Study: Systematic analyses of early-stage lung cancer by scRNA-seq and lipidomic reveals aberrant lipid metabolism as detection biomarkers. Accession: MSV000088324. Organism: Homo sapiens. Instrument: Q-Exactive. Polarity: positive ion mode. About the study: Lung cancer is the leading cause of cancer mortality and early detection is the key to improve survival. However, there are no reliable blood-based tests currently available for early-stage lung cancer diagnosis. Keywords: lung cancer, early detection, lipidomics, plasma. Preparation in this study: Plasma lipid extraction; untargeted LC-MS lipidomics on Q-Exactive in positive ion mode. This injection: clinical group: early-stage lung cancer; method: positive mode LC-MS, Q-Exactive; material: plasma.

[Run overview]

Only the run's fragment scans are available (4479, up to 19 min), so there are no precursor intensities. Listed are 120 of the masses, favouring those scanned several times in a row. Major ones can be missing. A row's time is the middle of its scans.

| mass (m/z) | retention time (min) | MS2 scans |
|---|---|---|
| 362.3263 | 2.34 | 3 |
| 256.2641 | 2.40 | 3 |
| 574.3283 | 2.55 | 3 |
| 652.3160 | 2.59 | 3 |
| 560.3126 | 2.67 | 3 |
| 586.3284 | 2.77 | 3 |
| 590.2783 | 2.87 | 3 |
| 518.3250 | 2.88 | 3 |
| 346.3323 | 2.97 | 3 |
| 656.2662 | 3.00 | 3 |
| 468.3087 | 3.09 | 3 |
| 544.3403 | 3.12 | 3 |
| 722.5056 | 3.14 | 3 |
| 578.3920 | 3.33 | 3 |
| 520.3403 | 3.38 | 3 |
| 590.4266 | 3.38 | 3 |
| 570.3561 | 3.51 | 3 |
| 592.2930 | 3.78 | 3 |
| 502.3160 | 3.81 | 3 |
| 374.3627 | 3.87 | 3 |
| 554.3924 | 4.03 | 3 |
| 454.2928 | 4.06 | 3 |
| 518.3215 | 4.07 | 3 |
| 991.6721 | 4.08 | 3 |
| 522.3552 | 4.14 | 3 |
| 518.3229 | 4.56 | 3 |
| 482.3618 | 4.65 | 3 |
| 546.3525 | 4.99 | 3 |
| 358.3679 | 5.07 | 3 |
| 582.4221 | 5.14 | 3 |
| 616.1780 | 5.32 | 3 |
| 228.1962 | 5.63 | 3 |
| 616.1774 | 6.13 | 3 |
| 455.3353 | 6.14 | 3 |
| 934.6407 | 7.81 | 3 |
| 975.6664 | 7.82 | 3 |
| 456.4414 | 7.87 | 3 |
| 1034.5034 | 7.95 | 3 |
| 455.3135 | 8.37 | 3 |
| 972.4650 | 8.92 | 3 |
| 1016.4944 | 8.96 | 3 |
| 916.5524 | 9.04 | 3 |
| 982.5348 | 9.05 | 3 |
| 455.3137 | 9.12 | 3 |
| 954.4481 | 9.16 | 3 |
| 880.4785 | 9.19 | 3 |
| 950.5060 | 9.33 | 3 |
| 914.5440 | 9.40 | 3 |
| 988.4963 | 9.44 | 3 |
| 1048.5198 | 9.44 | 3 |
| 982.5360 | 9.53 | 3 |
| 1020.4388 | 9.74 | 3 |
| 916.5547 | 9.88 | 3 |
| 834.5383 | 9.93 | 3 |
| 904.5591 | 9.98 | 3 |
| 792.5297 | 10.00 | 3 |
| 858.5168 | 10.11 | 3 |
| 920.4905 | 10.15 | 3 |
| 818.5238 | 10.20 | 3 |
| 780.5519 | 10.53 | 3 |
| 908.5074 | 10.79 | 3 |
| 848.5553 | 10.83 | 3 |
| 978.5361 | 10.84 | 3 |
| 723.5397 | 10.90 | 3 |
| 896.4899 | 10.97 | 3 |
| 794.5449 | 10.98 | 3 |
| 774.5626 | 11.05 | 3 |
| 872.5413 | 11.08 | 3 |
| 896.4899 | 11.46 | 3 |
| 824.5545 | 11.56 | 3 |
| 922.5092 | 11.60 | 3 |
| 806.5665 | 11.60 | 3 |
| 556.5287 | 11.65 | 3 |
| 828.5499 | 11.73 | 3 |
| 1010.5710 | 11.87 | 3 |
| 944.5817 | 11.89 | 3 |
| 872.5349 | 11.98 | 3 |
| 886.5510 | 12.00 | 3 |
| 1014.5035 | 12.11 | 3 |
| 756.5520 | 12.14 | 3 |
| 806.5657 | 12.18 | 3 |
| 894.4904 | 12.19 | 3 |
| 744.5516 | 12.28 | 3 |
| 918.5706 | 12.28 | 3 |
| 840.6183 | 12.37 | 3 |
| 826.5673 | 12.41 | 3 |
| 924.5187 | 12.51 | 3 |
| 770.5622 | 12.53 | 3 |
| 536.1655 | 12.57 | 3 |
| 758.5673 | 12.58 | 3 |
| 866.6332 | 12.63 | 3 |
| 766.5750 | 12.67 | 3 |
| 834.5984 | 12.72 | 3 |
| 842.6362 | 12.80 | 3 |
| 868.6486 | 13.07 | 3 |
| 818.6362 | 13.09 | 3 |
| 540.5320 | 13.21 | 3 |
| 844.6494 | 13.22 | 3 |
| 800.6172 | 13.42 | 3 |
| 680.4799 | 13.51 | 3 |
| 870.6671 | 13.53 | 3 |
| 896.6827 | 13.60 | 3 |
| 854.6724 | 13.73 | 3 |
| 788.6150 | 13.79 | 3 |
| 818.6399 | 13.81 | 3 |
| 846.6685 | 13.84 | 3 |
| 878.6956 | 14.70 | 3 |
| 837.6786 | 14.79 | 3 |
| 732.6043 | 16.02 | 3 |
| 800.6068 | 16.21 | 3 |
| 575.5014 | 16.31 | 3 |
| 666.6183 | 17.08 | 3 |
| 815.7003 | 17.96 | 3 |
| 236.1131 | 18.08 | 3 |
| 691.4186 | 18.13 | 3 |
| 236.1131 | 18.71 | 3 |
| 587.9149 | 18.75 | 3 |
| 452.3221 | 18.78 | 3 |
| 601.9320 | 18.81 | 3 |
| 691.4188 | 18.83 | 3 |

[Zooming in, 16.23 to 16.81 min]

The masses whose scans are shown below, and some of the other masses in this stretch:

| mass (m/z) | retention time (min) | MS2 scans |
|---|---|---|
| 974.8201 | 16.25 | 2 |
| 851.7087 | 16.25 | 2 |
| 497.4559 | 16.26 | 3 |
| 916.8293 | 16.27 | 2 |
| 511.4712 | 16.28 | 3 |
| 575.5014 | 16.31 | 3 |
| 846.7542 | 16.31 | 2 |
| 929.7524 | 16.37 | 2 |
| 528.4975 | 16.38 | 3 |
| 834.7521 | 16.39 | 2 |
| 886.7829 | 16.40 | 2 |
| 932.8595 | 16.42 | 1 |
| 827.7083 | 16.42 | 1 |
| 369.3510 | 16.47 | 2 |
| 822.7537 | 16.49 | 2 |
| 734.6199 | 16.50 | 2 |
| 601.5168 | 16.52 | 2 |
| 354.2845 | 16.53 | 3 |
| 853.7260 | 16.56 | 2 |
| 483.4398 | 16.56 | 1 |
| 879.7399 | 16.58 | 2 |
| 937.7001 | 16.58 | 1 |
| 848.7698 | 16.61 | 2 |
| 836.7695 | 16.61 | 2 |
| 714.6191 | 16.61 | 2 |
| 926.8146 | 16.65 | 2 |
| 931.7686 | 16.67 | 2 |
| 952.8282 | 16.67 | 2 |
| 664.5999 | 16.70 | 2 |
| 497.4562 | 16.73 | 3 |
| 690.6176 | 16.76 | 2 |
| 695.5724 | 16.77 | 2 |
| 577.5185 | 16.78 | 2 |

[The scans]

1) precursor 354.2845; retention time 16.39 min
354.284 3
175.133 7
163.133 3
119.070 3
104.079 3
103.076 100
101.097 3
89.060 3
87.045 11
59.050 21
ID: Likely formula C17H36O6 ([M+NH4]+, ion C17H40NO6+). (p = 0.95). Likely class: Organooxygen compounds.
Peaks:
354.284 precursor
175.133 C9H19O3+
103.076 C5H11O2+
87.045 C4H7O2+
59.050 C3H7O+
Chance of each structure for C17H36O6 [M+NH4]+:
CCCCOCCOCCOCOCCOCCOCCCC 0.42
not listed 0.58

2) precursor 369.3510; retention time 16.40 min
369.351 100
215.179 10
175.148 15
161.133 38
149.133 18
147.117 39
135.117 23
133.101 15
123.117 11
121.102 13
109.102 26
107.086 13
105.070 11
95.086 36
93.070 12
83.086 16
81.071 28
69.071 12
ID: Ion formula C27H45+; adduct and structure open. (p = 1.00). Likely class: Steroids and steroid derivatives. Possibly formed in the source.
Peaks:
369.351 precursor
215.179 C16H23+
175.148 C13H19+
161.133 C12H17+
149.133 C11H17+
147.117 C11H15+
135.117 C10H15+
133.101 C10H13+
123.117 C9H15+
121.102 C9H13+
109.102 C8H13+
107.086 C8H11+
105.070 C8H9+
95.086 C7H11+
93.070 C7H9+
83.086 C6H11+
81.071 C6H9+
69.071 C5H9+

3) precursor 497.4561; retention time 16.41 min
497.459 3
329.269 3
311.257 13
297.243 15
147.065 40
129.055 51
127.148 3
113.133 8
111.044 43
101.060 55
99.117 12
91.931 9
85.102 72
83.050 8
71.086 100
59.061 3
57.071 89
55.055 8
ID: Ion formula C31H61O4+; adduct and structure open. (p = 0.98). Likely class: Fatty Acyls.
Peaks:
497.459 precursor
311.257 C19H35O3+
297.243 C18H33O3+
147.065 C6H11O4+
129.055 C6H9O3+
113.133 C8H17+
111.044 C6H7O2+
101.060 C5H9O2+
99.117 C7H15+
85.102 C6H13+
83.050 C5H7O+
71.086 C5H11+
57.071 C4H9+
55.055 C4H7+

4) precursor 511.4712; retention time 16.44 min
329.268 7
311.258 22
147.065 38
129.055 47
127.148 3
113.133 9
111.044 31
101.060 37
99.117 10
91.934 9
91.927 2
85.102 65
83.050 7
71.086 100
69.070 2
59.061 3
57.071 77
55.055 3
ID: Ion formula C32H63O4+; adduct and structure open. (p = 0.98). Likely class: Fatty Acyls.
Peaks:
329.268 C19H37O4+
311.258 C19H35O3+
147.065 C6H11O4+
129.055 C6H9O3+
113.133 C8H17+
111.044 C6H7O2+
101.060 C5H9O2+
99.117 C7H15+
85.102 C6H13+
83.050 C5H7O+
71.086 C5H11+
57.071 C4H9+

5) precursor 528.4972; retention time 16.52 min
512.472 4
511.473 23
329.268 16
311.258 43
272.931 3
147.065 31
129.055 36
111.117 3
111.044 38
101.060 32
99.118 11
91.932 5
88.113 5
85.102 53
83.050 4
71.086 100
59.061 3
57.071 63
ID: Likely formula C32H62O4 ([M+NH4]+, ion C32H66NO4+). (p = 0.99). Likely class: Fatty Acyls.
Peaks:
512.472 C31H62NO4+ (CH4 lost)
511.473 C32H63O4+ (NH3 lost)
329.268 C19H37O4+
147.065 C6H11O4+
129.055 C6H9O3+
111.044 C6H7O2+
101.060 C5H9O2+
99.118 C7H15+
85.102 C6H13+
71.086 C5H11+
57.071 C4H9+
Chance of each structure for C32H62O4 [M+NH4]+:
bis(11-methyldodecyl) hexanedioate, CC(C)CCCCCCCCCCOC(=O)CCCCC(=O)OCCCCCCCCCCC(C)C 0.23
ditridecyl hexanedioate, CCCCCCCCCCCCCOC(=O)CCCCC(=O)OCCCCCCCCCCCCC 0.06
bis(3-butylnonyl) hexanedioate, CCCCCCC(CCCC)CCOC(=O)CCCCC(=O)OCCC(CCCC)CCCCCC 0.05
not listed 0.66

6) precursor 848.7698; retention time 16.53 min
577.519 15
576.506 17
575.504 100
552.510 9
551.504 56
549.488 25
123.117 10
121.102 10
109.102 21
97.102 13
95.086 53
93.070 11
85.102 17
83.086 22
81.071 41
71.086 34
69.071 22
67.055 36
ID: [M+NH4]+ of TG 50:2, C53H98O6 (rule-based lipid annotation). Only the total of carbons and double bonds is known.
Peaks:
577.519 C37H69O4+
575.504 C37H67O4+
551.504 C35H67O4+
549.488 C35H65O4+
123.117 C9H15+
121.102 C9H13+
109.102 C8H13+
97.102 C7H13+
95.086 C7H11+
93.070 C7H9+
85.102 C6H13+
83.086 C6H11+
81.071 C6H9+
71.086 C5H11+
69.071 C5H9+
67.055 C5H7+

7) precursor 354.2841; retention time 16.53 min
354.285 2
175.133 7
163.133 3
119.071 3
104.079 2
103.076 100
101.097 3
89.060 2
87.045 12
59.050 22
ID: Likely formula C17H36O6 ([M+NH4]+, ion C17H40NO6+). (p = 0.95). Likely class: Organooxygen compounds.
Peaks:
354.285 precursor
175.133 C9H19O3+
103.076 C5H11O2+
87.045 C4H7O2+
59.050 C3H7O+
Chance of each structure for C17H36O6 [M+NH4]+:
CCCCOCCOCCOCOCCOCCOCCCC 0.42
not listed 0.58

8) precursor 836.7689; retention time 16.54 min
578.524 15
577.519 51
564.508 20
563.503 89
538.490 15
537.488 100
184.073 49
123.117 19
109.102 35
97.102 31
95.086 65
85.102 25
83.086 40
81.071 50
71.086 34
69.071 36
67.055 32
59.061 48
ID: Lipid: TG 49:1 (C52H98O6, [M+NH4]+).
Peaks:
577.519 C37H69O4+
563.503 C36H67O4+
537.488 C34H65O4+
123.117 C9H15+
109.102 C8H13+
97.102 C7H13+
95.086 C7H11+
85.102 C6H13+
83.086 C6H11+
81.071 C6H9+
71.086 C5H11+
69.071 C5H9+
67.055 C5H7+

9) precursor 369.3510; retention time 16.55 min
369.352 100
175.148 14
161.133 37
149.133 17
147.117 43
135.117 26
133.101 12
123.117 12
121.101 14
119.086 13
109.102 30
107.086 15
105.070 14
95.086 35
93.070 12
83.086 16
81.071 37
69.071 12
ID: Ion formula C27H45+; adduct and structure open. (p = 1.00). Likely class: Steroids and steroid derivatives. Possibly formed in the source.
Peaks:
369.352 precursor
175.148 C13H19+
161.133 C12H17+
149.133 C11H17+
147.117 C11H15+
135.117 C10H15+
133.101 C10H13+
123.117 C9H15+
121.101 C9H13+
119.086 C9H11+
109.102 C8H13+
107.086 C8H11+
105.070 C8H9+
95.086 C7H11+
93.070 C7H9+
83.086 C6H11+
81.071 C6H9+
69.071 C5H9+

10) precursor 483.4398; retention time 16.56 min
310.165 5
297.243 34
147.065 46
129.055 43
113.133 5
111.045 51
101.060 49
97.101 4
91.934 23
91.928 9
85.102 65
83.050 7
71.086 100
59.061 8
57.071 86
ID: Likely formula C30H58O4 ([M+H]+, ion C30H59O4+). (p = 0.98). Likely class: Fatty Acyls.
Peaks:
297.243 C18H33O3+
147.065 C6H11O4+
129.055 C6H9O3+
113.133 C8H17+
111.045 C6H7O2+
101.060 C5H9O2+
97.101 C7H13+
85.102 C6H13+
83.050 C5H7O+
71.086 C5H11+
57.071 C4H9+
Chance of each structure for C30H58O4 [M+H]+:
bis(10-methylundecyl) hexanedioate, CC(C)CCCCCCCCCOC(=O)CCCCC(=O)OCCCCCCCCCC(C)C 0.24
didodecyl hexanedioate, CCCCCCCCCCCCOC(=O)CCCCC(=O)OCCCCCCCCCCCC 0.09
bis(2-ethyldecyl) hexanedioate, CCCCCCCCC(CC)COC(=O)CCCCC(=O)OCC(CC)CCCCCCCC 0.05
bis(2-butyloctyl) hexanedioate, CCCCCCC(CCCC)COC(=O)CCCCC(=O)OCC(CCCC)CCCCCC 0.04
not listed 0.58

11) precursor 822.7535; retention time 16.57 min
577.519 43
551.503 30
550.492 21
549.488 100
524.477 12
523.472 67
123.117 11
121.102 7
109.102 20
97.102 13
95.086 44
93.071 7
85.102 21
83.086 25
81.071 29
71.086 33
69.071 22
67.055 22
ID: triacylglycerol; TG 48:1; C51H96O6; [M+NH4]+.
Peaks:
577.519 C37H69O4+
551.503 C35H67O4+
549.488 C35H65O4+
523.472 C33H63O4+
123.117 C9H15+
121.102 C9H13+
109.102 C8H13+
97.102 C7H13+
95.086 C7H11+
93.071 C7H9+
85.102 C6H13+
83.086 C6H11+
81.071 C6H9+
71.086 C5H11+
69.071 C5H9+
67.055 C5H7+

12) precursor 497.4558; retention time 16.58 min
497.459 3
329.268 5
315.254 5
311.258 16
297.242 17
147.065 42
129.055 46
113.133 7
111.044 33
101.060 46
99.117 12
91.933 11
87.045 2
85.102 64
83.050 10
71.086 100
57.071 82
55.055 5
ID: Ion formula C31H61O4+; adduct and structure open. (p = 0.98). Likely class: Fatty Acyls.
Peaks:
497.459 precursor
329.268 C19H37O4+
315.254 C18H35O4+
311.258 C19H35O3+
297.242 C18H33O3+
147.065 C6H11O4+
129.055 C6H9O3+
113.133 C8H17+
111.044 C6H7O2+
101.060 C5H9O2+
99.117 C7H15+
85.102 C6H13+
83.050 C5H7O+
71.086 C5H11+
57.071 C4H9+
55.055 C4H7+

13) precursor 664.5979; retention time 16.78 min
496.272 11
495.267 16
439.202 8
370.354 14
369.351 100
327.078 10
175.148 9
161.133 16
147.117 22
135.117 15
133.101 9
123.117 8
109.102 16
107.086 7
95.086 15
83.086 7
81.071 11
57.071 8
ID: C45H74O2, [M+NH4]+: CE 18:3 or an isomer (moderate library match). The chain is known only by its carbons and double bonds. Belongs to cholesteryl ester.
Peaks:
369.351 C27H45+
175.148 C13H19+
161.133 C12H17+
147.117 C11H15+
135.117 C10H15+
133.101 C10H13+
123.117 C9H15+
109.102 C8H13+
95.086 C7H11+
83.086 C6H11+
81.071 C6H9+

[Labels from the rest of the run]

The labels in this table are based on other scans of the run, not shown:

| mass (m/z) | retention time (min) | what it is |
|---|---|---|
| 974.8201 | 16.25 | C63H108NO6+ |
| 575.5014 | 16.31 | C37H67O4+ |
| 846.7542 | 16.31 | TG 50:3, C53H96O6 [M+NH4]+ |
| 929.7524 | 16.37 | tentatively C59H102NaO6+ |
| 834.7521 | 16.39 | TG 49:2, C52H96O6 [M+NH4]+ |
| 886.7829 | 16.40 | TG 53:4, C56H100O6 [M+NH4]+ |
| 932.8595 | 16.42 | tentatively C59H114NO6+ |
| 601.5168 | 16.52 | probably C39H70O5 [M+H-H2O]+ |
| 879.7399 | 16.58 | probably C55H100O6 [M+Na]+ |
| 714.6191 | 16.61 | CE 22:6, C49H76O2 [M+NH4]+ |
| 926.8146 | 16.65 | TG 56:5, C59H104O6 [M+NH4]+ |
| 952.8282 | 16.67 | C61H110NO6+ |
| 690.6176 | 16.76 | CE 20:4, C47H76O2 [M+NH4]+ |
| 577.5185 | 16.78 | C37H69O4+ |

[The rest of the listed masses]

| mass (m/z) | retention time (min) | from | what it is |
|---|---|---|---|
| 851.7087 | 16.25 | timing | probably [M+Na]+ of the molecule that gives 846.7542 (TG 50:3) |
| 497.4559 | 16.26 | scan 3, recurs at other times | C31H61O4+ (perhaps background, or a peak's tail) |
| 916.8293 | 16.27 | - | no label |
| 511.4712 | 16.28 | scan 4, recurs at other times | C32H63O4+ (perhaps background, or a peak's tail) |
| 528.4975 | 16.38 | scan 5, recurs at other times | probably C32H62O4 [M+NH4]+ (perhaps background, or a peak's tail) |
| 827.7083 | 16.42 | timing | probably [M+Na]+ of the molecule that gives 822.7537 (TG 48:1) |
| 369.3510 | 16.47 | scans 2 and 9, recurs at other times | C27H45+ (perhaps background, or a peak's tail) |
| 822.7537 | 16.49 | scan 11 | TG 48:1, C51H96O6 [M+NH4]+ |
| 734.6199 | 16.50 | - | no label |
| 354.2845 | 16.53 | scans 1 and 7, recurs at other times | probably C17H36O6 [M+NH4]+ (perhaps background, or a peak's tail) |
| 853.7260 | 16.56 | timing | probably [M+Na]+ of the molecule that gives 848.7698 (TG 50:2) |
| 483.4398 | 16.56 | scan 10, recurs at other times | probably C30H58O4 [M+H]+ (perhaps background, or a peak's tail) |
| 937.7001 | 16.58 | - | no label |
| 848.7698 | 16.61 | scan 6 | TG 50:2, C53H98O6 [M+NH4]+ |
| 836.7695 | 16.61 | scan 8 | TG 49:1, C52H98O6 [M+NH4]+ |
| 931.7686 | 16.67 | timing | probably [M+Na]+ of the molecule that gives 926.8146 (TG 56:5) |
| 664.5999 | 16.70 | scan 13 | tentatively CE 18:3 or an isomer, C45H74O2 [M+NH4]+ |
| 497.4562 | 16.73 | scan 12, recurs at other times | C31H61O4+ (perhaps background, or a peak's tail) |
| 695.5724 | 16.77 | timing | probably [M+Na]+ of the molecule that gives 690.6176 (CE 20:4) |

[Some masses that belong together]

- At 16.31 min, 2 masses probably come from one molecule, TG 50:3 (C53H96O6): 846.7542 [M+NH4]+ and 851.7087 [M+Na]+.
- At 16.49 min, 2 masses probably come from one molecule, TG 48:1 (C51H96O6): 822.7537 [M+NH4]+ and 827.7083 [M+Na]+.
- At 16.61 min, 2 masses probably come from one molecule, TG 50:2 (C53H98O6): 848.7698 [M+NH4]+ and 853.7260 [M+Na]+.
- At 16.65 min, 2 masses probably come from one molecule, TG 56:5 (C59H104O6): 926.8146 [M+NH4]+ and 931.7686 [M+Na]+.
- At 16.76 min, 2 masses probably come from one molecule, CE 20:4 (C47H76O2): 690.6176 [M+NH4]+ and 695.5724 [M+Na]+.